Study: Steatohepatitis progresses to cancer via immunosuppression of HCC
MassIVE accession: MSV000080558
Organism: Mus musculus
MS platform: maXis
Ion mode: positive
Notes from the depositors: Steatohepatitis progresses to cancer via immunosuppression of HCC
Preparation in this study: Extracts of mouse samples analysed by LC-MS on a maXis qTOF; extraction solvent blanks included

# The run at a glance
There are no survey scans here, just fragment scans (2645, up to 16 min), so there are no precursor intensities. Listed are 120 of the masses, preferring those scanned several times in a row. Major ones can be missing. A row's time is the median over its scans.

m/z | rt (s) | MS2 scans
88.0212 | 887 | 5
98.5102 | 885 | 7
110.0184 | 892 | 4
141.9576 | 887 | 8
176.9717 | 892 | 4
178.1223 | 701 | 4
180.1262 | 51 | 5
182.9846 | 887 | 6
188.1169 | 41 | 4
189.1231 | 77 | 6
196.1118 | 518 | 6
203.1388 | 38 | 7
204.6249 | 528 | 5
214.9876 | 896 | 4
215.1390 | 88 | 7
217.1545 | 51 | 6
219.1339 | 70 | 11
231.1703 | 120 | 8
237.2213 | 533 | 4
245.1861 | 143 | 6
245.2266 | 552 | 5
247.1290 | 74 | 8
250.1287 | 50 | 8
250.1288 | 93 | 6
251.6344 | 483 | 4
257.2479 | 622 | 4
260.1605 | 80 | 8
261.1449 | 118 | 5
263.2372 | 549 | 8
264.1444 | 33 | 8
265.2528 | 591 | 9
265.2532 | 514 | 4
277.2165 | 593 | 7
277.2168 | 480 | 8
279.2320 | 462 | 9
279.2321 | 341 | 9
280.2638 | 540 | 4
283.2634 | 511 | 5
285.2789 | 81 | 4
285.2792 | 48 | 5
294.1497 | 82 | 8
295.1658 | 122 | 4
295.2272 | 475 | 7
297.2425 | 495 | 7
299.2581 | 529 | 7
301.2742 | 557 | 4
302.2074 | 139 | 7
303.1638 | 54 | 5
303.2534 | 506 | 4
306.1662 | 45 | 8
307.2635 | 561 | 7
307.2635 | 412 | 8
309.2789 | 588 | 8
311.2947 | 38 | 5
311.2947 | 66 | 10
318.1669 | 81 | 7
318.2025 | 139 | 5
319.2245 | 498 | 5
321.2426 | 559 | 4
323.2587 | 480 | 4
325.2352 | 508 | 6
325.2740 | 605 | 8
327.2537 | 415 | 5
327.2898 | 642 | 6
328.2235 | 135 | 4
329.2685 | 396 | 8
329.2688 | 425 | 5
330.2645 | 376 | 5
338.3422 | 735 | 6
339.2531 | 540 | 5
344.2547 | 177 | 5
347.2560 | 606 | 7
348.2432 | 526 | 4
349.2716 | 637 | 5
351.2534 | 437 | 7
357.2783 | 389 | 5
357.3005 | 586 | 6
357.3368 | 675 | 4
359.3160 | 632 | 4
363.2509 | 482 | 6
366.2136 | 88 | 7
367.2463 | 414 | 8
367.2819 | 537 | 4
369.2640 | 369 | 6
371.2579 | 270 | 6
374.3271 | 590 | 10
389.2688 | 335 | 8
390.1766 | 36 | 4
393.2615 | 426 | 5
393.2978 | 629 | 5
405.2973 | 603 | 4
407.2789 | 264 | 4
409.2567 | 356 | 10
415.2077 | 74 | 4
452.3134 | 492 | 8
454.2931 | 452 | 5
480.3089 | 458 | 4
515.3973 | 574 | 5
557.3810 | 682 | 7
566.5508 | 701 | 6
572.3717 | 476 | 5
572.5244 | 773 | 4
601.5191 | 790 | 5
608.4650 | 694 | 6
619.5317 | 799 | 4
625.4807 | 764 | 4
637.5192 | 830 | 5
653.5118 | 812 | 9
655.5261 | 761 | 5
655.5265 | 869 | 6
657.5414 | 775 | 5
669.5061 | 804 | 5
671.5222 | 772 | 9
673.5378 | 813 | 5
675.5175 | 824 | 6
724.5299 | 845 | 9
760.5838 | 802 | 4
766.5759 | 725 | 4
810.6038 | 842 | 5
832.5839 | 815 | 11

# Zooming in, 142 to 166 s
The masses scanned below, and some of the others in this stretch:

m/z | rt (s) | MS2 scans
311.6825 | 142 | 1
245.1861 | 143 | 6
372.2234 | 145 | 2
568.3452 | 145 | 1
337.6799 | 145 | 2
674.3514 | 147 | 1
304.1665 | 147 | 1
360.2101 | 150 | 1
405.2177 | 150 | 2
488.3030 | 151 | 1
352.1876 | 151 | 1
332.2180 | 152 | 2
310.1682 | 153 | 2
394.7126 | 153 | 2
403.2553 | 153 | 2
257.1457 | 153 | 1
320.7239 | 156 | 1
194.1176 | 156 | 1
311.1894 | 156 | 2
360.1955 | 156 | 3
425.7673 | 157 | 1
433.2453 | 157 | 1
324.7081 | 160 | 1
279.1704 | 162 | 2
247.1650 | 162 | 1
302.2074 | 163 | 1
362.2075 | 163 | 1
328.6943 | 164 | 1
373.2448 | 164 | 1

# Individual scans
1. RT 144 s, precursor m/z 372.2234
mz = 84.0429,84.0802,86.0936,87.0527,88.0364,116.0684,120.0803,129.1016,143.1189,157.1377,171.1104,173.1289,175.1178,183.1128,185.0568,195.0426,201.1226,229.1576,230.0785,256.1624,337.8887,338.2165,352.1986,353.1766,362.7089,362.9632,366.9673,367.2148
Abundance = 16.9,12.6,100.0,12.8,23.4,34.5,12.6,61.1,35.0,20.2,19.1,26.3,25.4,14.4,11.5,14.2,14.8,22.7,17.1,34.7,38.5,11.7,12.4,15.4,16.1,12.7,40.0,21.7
Small ions: 120.0803 C8H10N+, 84.0802 C5H10N+.

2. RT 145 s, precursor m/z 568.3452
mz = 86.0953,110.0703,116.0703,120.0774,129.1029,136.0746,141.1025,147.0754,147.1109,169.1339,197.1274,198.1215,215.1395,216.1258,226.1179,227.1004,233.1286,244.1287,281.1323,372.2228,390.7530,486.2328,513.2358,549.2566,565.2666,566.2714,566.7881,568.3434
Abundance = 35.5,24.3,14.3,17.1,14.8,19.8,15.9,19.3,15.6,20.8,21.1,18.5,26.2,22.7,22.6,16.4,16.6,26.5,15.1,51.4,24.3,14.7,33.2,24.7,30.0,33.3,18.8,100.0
Small ions: 147.0754 C5H11N2O3+, 141.1025 C7H13N2O+, 116.0703 C5H10NO2+, 110.0703 C5H8N3+, 86.0953 C5H12N+.

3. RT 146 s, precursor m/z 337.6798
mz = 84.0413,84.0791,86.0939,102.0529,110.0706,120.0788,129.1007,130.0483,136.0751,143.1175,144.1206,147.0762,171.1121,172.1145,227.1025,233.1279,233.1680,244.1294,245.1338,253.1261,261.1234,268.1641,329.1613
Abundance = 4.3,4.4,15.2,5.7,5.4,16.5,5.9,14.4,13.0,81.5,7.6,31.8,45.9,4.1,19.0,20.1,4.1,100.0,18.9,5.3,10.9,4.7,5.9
Small ions: 110.0706 C5H8N3+.

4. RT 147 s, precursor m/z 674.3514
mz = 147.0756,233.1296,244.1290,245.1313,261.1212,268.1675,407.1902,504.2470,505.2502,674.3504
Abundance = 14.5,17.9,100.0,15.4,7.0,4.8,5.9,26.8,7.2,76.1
Ion C32H48N7O9+, likely [M+H]+ of C32H47N7O9; structure open.
Chance of each structure for C32H47N7O9 [M+H]+: CC(N)C(=O)NC(C(=O)N1CCCC1C(=O)NC(Cc1ccc(O)cc1)C(=O)N1CCCC1C(=O)NC(CCC(N)=O)C(=O)O)C(C)C, p=51% | not listed, p=49%
Fragment ions: m/z 147.0756 C5H11N2O3+ | m/z 261.1212 C14H17N2O3+ | m/z 268.1675 C18H22NO+ | m/z 407.1902 C19H27N4O6+ | m/z 504.2470 C29H34N3O5+ | m/z 674.3504 C32H48N7O9+ precursor

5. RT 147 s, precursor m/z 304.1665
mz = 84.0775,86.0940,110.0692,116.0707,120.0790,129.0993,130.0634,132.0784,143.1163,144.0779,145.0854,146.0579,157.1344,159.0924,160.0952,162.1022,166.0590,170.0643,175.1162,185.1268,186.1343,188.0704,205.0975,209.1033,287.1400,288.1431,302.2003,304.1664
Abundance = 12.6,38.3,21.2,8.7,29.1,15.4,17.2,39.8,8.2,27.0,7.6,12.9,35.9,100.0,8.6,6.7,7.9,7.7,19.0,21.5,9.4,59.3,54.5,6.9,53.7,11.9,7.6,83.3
Neutral losses: NH3 to 287.1400. Small ions: 145.0854 C7H13O3+, 116.0707 C5H10NO2+.

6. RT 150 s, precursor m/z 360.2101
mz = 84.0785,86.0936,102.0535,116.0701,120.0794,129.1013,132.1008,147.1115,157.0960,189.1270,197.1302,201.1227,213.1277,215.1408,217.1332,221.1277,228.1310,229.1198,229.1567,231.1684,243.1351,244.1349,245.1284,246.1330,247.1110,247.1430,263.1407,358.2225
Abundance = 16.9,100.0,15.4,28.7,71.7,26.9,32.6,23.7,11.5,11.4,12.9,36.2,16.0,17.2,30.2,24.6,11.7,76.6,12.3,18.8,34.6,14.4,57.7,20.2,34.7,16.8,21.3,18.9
Small ions: 147.1115 C6H15N2O2+, 116.0701 C5H10NO2+.

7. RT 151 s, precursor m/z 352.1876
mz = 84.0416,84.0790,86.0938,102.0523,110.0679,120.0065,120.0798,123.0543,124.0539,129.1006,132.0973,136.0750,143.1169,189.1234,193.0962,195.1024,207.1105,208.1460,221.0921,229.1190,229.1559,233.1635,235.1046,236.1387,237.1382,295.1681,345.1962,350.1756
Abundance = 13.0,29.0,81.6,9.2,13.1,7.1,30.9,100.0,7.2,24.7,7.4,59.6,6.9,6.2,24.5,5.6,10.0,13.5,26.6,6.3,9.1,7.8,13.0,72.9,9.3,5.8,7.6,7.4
Ion formula probably C17H26N3O5+.
Fragment ions: m/z 120.0798 C8H10N+ | m/z 123.0543 C6H7N2O+ | m/z 136.0750 C8H10NO+ | m/z 143.1169 C7H15N2O+ | m/z 189.1234 C8H17N2O3+ | m/z 193.0962 C10H13N2O2+ | m/z 208.1460 C13H20O2+• | m/z 221.0921 C11H13N2O3+ | m/z 233.1635 C14H21N2O+ | m/z 236.1387 C12H18N3O2+ | m/z 237.1382 C16H17N2+

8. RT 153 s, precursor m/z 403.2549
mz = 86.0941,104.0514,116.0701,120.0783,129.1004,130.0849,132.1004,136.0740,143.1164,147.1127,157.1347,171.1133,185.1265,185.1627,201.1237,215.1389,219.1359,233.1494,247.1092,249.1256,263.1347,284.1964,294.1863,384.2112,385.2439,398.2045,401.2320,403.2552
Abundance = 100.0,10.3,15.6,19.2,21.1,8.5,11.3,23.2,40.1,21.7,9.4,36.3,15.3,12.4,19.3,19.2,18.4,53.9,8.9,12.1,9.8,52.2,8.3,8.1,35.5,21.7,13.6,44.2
Ion C18H35N4O6+, likely [M+H]+ of C18H34N4O6; structure open.
Fragment ions: m/z 116.0701 C5H10NO2+ | m/z 130.0849 C6H12NO2+ | m/z 136.0740 C6H8N4+• | m/z 143.1164 C7H15N2O+ | m/z 147.1127 C6H15N2O2+ | m/z 215.1389 C10H19N2O3+ | m/z 233.1494 C10H21N2O4+ | m/z 263.1347 C9H19N4O5+ | m/z 284.1964 C14H26N3O3+ | m/z 385.2439 C18H33N4O5+ loss of H2O | m/z 403.2552 C18H35N4O6+ precursor

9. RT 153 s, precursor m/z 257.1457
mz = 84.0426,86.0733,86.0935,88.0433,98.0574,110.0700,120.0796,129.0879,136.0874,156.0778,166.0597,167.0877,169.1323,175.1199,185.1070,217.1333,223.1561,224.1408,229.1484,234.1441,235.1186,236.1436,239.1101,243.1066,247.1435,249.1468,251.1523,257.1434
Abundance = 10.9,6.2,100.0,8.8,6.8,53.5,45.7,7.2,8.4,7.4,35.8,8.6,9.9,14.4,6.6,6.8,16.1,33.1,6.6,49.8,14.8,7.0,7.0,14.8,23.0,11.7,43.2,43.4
Neutral losses: H2S to 223.1561. Small ions: 110.0700 C5H8N3+.

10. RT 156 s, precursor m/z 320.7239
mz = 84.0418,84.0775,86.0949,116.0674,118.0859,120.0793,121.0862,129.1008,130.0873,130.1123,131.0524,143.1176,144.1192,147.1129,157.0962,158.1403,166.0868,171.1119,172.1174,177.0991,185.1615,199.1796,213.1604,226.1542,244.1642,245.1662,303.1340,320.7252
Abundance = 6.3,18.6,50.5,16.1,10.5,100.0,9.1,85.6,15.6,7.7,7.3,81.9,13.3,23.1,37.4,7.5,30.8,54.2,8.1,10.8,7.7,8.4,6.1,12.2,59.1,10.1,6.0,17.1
Small ions: 118.0859 C5H12NO2+.

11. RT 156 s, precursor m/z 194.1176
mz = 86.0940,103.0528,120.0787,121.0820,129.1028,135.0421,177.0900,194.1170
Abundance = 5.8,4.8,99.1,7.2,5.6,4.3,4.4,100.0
The ion is C11H16NO2+. A better scan would help confirm this.

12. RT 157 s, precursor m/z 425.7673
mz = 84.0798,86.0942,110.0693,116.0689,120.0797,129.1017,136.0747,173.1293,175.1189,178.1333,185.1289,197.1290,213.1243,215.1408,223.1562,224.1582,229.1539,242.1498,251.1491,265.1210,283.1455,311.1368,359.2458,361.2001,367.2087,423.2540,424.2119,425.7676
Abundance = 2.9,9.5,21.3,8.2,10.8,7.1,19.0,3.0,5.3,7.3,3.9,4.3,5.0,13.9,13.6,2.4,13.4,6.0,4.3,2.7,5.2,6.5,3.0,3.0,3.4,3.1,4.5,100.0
Small ions: 129.1017 C6H13N2O+, 120.0797 C8H10N+, 84.0798 C5H10N+.

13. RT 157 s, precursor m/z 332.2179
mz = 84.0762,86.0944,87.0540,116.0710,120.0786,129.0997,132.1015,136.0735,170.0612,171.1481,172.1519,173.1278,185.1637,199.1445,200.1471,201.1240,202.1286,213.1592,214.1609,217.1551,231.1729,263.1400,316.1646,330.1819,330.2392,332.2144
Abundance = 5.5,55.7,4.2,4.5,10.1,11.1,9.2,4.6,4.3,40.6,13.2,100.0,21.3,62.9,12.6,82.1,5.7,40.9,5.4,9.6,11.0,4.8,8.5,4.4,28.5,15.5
Ion formula probably C15H30N3O5+. A better scan would help confirm this.

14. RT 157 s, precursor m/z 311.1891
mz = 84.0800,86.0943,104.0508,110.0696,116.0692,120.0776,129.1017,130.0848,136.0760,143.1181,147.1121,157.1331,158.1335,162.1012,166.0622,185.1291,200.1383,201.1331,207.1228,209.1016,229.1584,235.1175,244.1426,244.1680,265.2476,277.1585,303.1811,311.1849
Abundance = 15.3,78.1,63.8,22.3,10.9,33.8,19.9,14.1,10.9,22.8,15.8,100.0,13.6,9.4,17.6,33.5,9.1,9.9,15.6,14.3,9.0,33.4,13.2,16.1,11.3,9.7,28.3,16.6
Small ions: 162.1012 C9H12N3+, 157.1331 C8H17N2O+, 143.1181 C7H15N2O+, 129.1017 C6H13N2O+, 84.0800 C5H10N+.

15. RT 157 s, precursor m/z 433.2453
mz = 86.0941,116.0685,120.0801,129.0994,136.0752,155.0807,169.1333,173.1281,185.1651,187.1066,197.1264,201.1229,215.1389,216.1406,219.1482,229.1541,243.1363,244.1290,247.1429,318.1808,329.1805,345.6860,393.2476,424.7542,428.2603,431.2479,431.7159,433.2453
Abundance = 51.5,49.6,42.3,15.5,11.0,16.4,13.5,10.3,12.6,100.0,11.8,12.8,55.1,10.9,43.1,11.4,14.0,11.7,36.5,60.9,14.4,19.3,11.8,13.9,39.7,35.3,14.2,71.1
Ion formula probably C22H33N4O5+.
Chance of each structure for C22H32N4O5 [M+H]+: CC(NC(=O)C(NC(=O)C(N)Cc1ccccc1)C(C)C)C(=O)N1CCCC1C(=O)O, p=32% | not listed, p=68%
Fragment ions: m/z 120.0801 C8H10N+ | m/z 136.0752 C8H10NO+ | m/z 155.0807 C7H11N2O2+ | m/z 169.1333 C9H17N2O+ | m/z 173.1281 C8H17N2O2+ | m/z 185.1651 C10H21N2O+ | m/z 187.1066 C8H15N2O3+ | m/z 201.1229 C9H17N2O3+ | m/z 215.1389 C10H19N2O3+ | m/z 219.1482 C13H19N2O+ | m/z 229.1541 C11H21N2O3+ | m/z 243.1363 C16H19O2+ | m/z 244.1290 C10H18N3O4+ | m/z 247.1429 C14H19N2O2+ | m/z 318.1808 C17H24N3O3+ | m/z 329.1805 C14H25N4O5+ | m/z 433.2453 C22H33N4O5+ precursor

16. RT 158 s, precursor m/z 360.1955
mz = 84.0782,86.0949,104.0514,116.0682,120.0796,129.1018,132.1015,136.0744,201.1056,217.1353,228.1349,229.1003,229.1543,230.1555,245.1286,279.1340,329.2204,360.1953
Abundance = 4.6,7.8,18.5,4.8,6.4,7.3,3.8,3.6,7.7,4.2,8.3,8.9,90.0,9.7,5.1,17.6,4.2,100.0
Ion C16H30N3O4S+, likely [M+H]+ of C16H29N3O4S; structure open.
Chance of each structure for C16H29N3O4S [M+H]+: Met-Pro-Ile, CCC(C)C(NC(=O)C1CCCN1C(=O)C(N)CCSC)C(=O)O, p=26% | Met-Pro-Leu, CSCCC(N)C(=O)N1CCCC1C(=O)NC(CC(C)C)C(=O)O, p=21% | not listed, p=53%
Fragment ions: m/z 104.0514 C4H10NS+ | m/z 120.0796 C8H10N+ | m/z 129.1018 C6H13N2O+ | m/z 132.1015 C6H14NO2+ | m/z 136.0744 C8H10NO+ | m/z 201.1056 C9H17N2OS+ | m/z 217.1353 C10H21N2OS+ | m/z 229.1003 C10H17N2O2S+ | m/z 229.1543 C11H21N2O3+ | m/z 245.1286 C14H17N2O2+ | m/z 360.1953 C16H30N3O4S+ precursor

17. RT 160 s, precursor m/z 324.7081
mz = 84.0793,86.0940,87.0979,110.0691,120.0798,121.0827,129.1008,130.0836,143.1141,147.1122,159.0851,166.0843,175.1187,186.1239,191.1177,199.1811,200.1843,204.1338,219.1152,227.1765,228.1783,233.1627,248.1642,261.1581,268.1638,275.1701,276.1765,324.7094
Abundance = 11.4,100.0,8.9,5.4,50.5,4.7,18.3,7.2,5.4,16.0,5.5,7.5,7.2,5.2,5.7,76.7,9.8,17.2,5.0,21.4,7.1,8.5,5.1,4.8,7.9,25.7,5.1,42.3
Small ions: 120.0798 C8H10N+.

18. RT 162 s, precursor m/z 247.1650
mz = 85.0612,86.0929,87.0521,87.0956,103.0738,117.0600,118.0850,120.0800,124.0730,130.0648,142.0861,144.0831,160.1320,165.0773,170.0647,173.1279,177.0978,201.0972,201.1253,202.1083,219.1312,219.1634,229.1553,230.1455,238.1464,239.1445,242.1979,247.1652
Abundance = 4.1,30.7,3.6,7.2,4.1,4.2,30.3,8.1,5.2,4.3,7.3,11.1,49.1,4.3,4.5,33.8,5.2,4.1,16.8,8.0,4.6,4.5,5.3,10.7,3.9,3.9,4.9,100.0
Ion C11H23N2O4+, likely [M+H]+ of C11H22N2O4; structure open. Class: Carboxylic acids and derivatives.
Fragment ions: m/z 118.0850 C5H12NO2+ | m/z 120.0800 C8H10N+ | m/z 130.0648 C9H8N+ | m/z 142.0861 C7H12NO2+ | m/z 160.1320 C8H18NO2+ loss of C3H5NO2 | m/z 173.1279 C8H17N2O2+ loss of C3H6O2 | m/z 247.1652 C11H23N2O4+ precursor

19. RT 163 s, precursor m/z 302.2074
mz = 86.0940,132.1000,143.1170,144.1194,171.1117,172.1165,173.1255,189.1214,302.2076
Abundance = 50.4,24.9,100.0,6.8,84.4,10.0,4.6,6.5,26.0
Ion C14H28N3O4+, likely [M+H]+ of C14H27N3O4; structure open. A better scan would help confirm this.
Chance of each structure for C14H27N3O4 [M+H]+: Gly-Leu-Ile, CCC(C)C(NC(=O)C(CC(C)C)NC(=O)CN)C(=O)O, p=6% | Gly-Leu-Leu, CC(C)CC(NC(=O)C(CC(C)C)NC(=O)CN)C(=O)O, p=5% | CC(C)CC(N)C(=O)NCC(=O)NC(CC(C)C)C(=O)O, p=4% | Gly-Ile-Leu, CCC(C)C(NC(=O)CN)C(=O)NC(CC(C)C)C(=O)O, p=4% | Gly-Ile-Ile, CCC(C)C(NC(=O)C(NC(=O)CN)C(C)CC)C(=O)O, p=4% | not listed, p=77%
Fragment ions: m/z 143.1170 C7H15N2O+ | m/z 171.1117 C8H15N2O2+ | m/z 302.2076 C14H28N3O4+ precursor

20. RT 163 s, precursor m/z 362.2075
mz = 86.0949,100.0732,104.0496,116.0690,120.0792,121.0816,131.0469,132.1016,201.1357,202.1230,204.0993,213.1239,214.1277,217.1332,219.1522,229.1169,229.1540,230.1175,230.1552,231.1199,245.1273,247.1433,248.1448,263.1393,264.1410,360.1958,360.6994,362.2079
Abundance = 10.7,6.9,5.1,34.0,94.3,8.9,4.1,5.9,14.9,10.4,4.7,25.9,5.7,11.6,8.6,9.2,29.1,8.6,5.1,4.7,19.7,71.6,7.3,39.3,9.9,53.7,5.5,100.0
The ion is C19H28N3O4+. A better scan would help confirm this.

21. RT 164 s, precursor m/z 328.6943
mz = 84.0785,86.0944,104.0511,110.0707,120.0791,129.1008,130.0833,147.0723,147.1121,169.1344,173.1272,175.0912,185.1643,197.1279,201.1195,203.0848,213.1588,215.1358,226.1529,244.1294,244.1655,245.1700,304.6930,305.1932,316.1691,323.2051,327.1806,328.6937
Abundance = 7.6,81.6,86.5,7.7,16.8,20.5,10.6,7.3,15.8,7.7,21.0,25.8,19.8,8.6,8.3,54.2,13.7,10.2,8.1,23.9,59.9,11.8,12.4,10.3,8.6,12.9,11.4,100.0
Small ions: 110.0707 C5H8N3+.

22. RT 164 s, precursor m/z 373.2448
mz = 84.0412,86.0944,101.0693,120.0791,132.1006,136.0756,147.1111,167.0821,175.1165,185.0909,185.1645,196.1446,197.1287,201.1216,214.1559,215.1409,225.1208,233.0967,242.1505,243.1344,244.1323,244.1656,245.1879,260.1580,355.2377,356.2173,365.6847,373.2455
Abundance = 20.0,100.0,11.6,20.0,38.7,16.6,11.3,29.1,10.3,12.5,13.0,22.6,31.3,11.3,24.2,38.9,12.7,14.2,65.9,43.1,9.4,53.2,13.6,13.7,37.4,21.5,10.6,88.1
Neutral losses: NH3 to 356.2173. Small ions: 136.0756 C8H10NO+.

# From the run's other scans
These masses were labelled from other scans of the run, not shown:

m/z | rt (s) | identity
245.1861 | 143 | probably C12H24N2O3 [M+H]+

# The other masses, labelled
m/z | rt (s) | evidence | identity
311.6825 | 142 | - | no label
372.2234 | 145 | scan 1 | no label
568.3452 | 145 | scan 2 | no label
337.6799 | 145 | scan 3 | no label
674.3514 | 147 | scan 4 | probably C32H47N7O9 [M+H]+
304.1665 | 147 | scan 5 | no label
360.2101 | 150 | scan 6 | no label
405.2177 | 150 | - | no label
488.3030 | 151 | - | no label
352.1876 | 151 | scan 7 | tentatively C17H26N3O5+
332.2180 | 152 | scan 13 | tentatively C15H30N3O5+
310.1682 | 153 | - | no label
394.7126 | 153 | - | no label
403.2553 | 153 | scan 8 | probably C18H34N4O6 [M+H]+
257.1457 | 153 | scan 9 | no label
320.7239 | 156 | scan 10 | no label
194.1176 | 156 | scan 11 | probably C11H16NO2+
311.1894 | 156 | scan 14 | no label
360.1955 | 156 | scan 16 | probably C16H29N3O4S [M+H]+
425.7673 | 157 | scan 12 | no label
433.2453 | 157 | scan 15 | tentatively C22H33N4O5+
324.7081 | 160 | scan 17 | no label
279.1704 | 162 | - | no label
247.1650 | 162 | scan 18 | probably C11H22N2O4 [M+H]+
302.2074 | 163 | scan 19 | probably C14H27N3O4 [M+H]+
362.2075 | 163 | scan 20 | probably C19H28N3O4+
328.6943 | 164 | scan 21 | no label
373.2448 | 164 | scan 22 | no label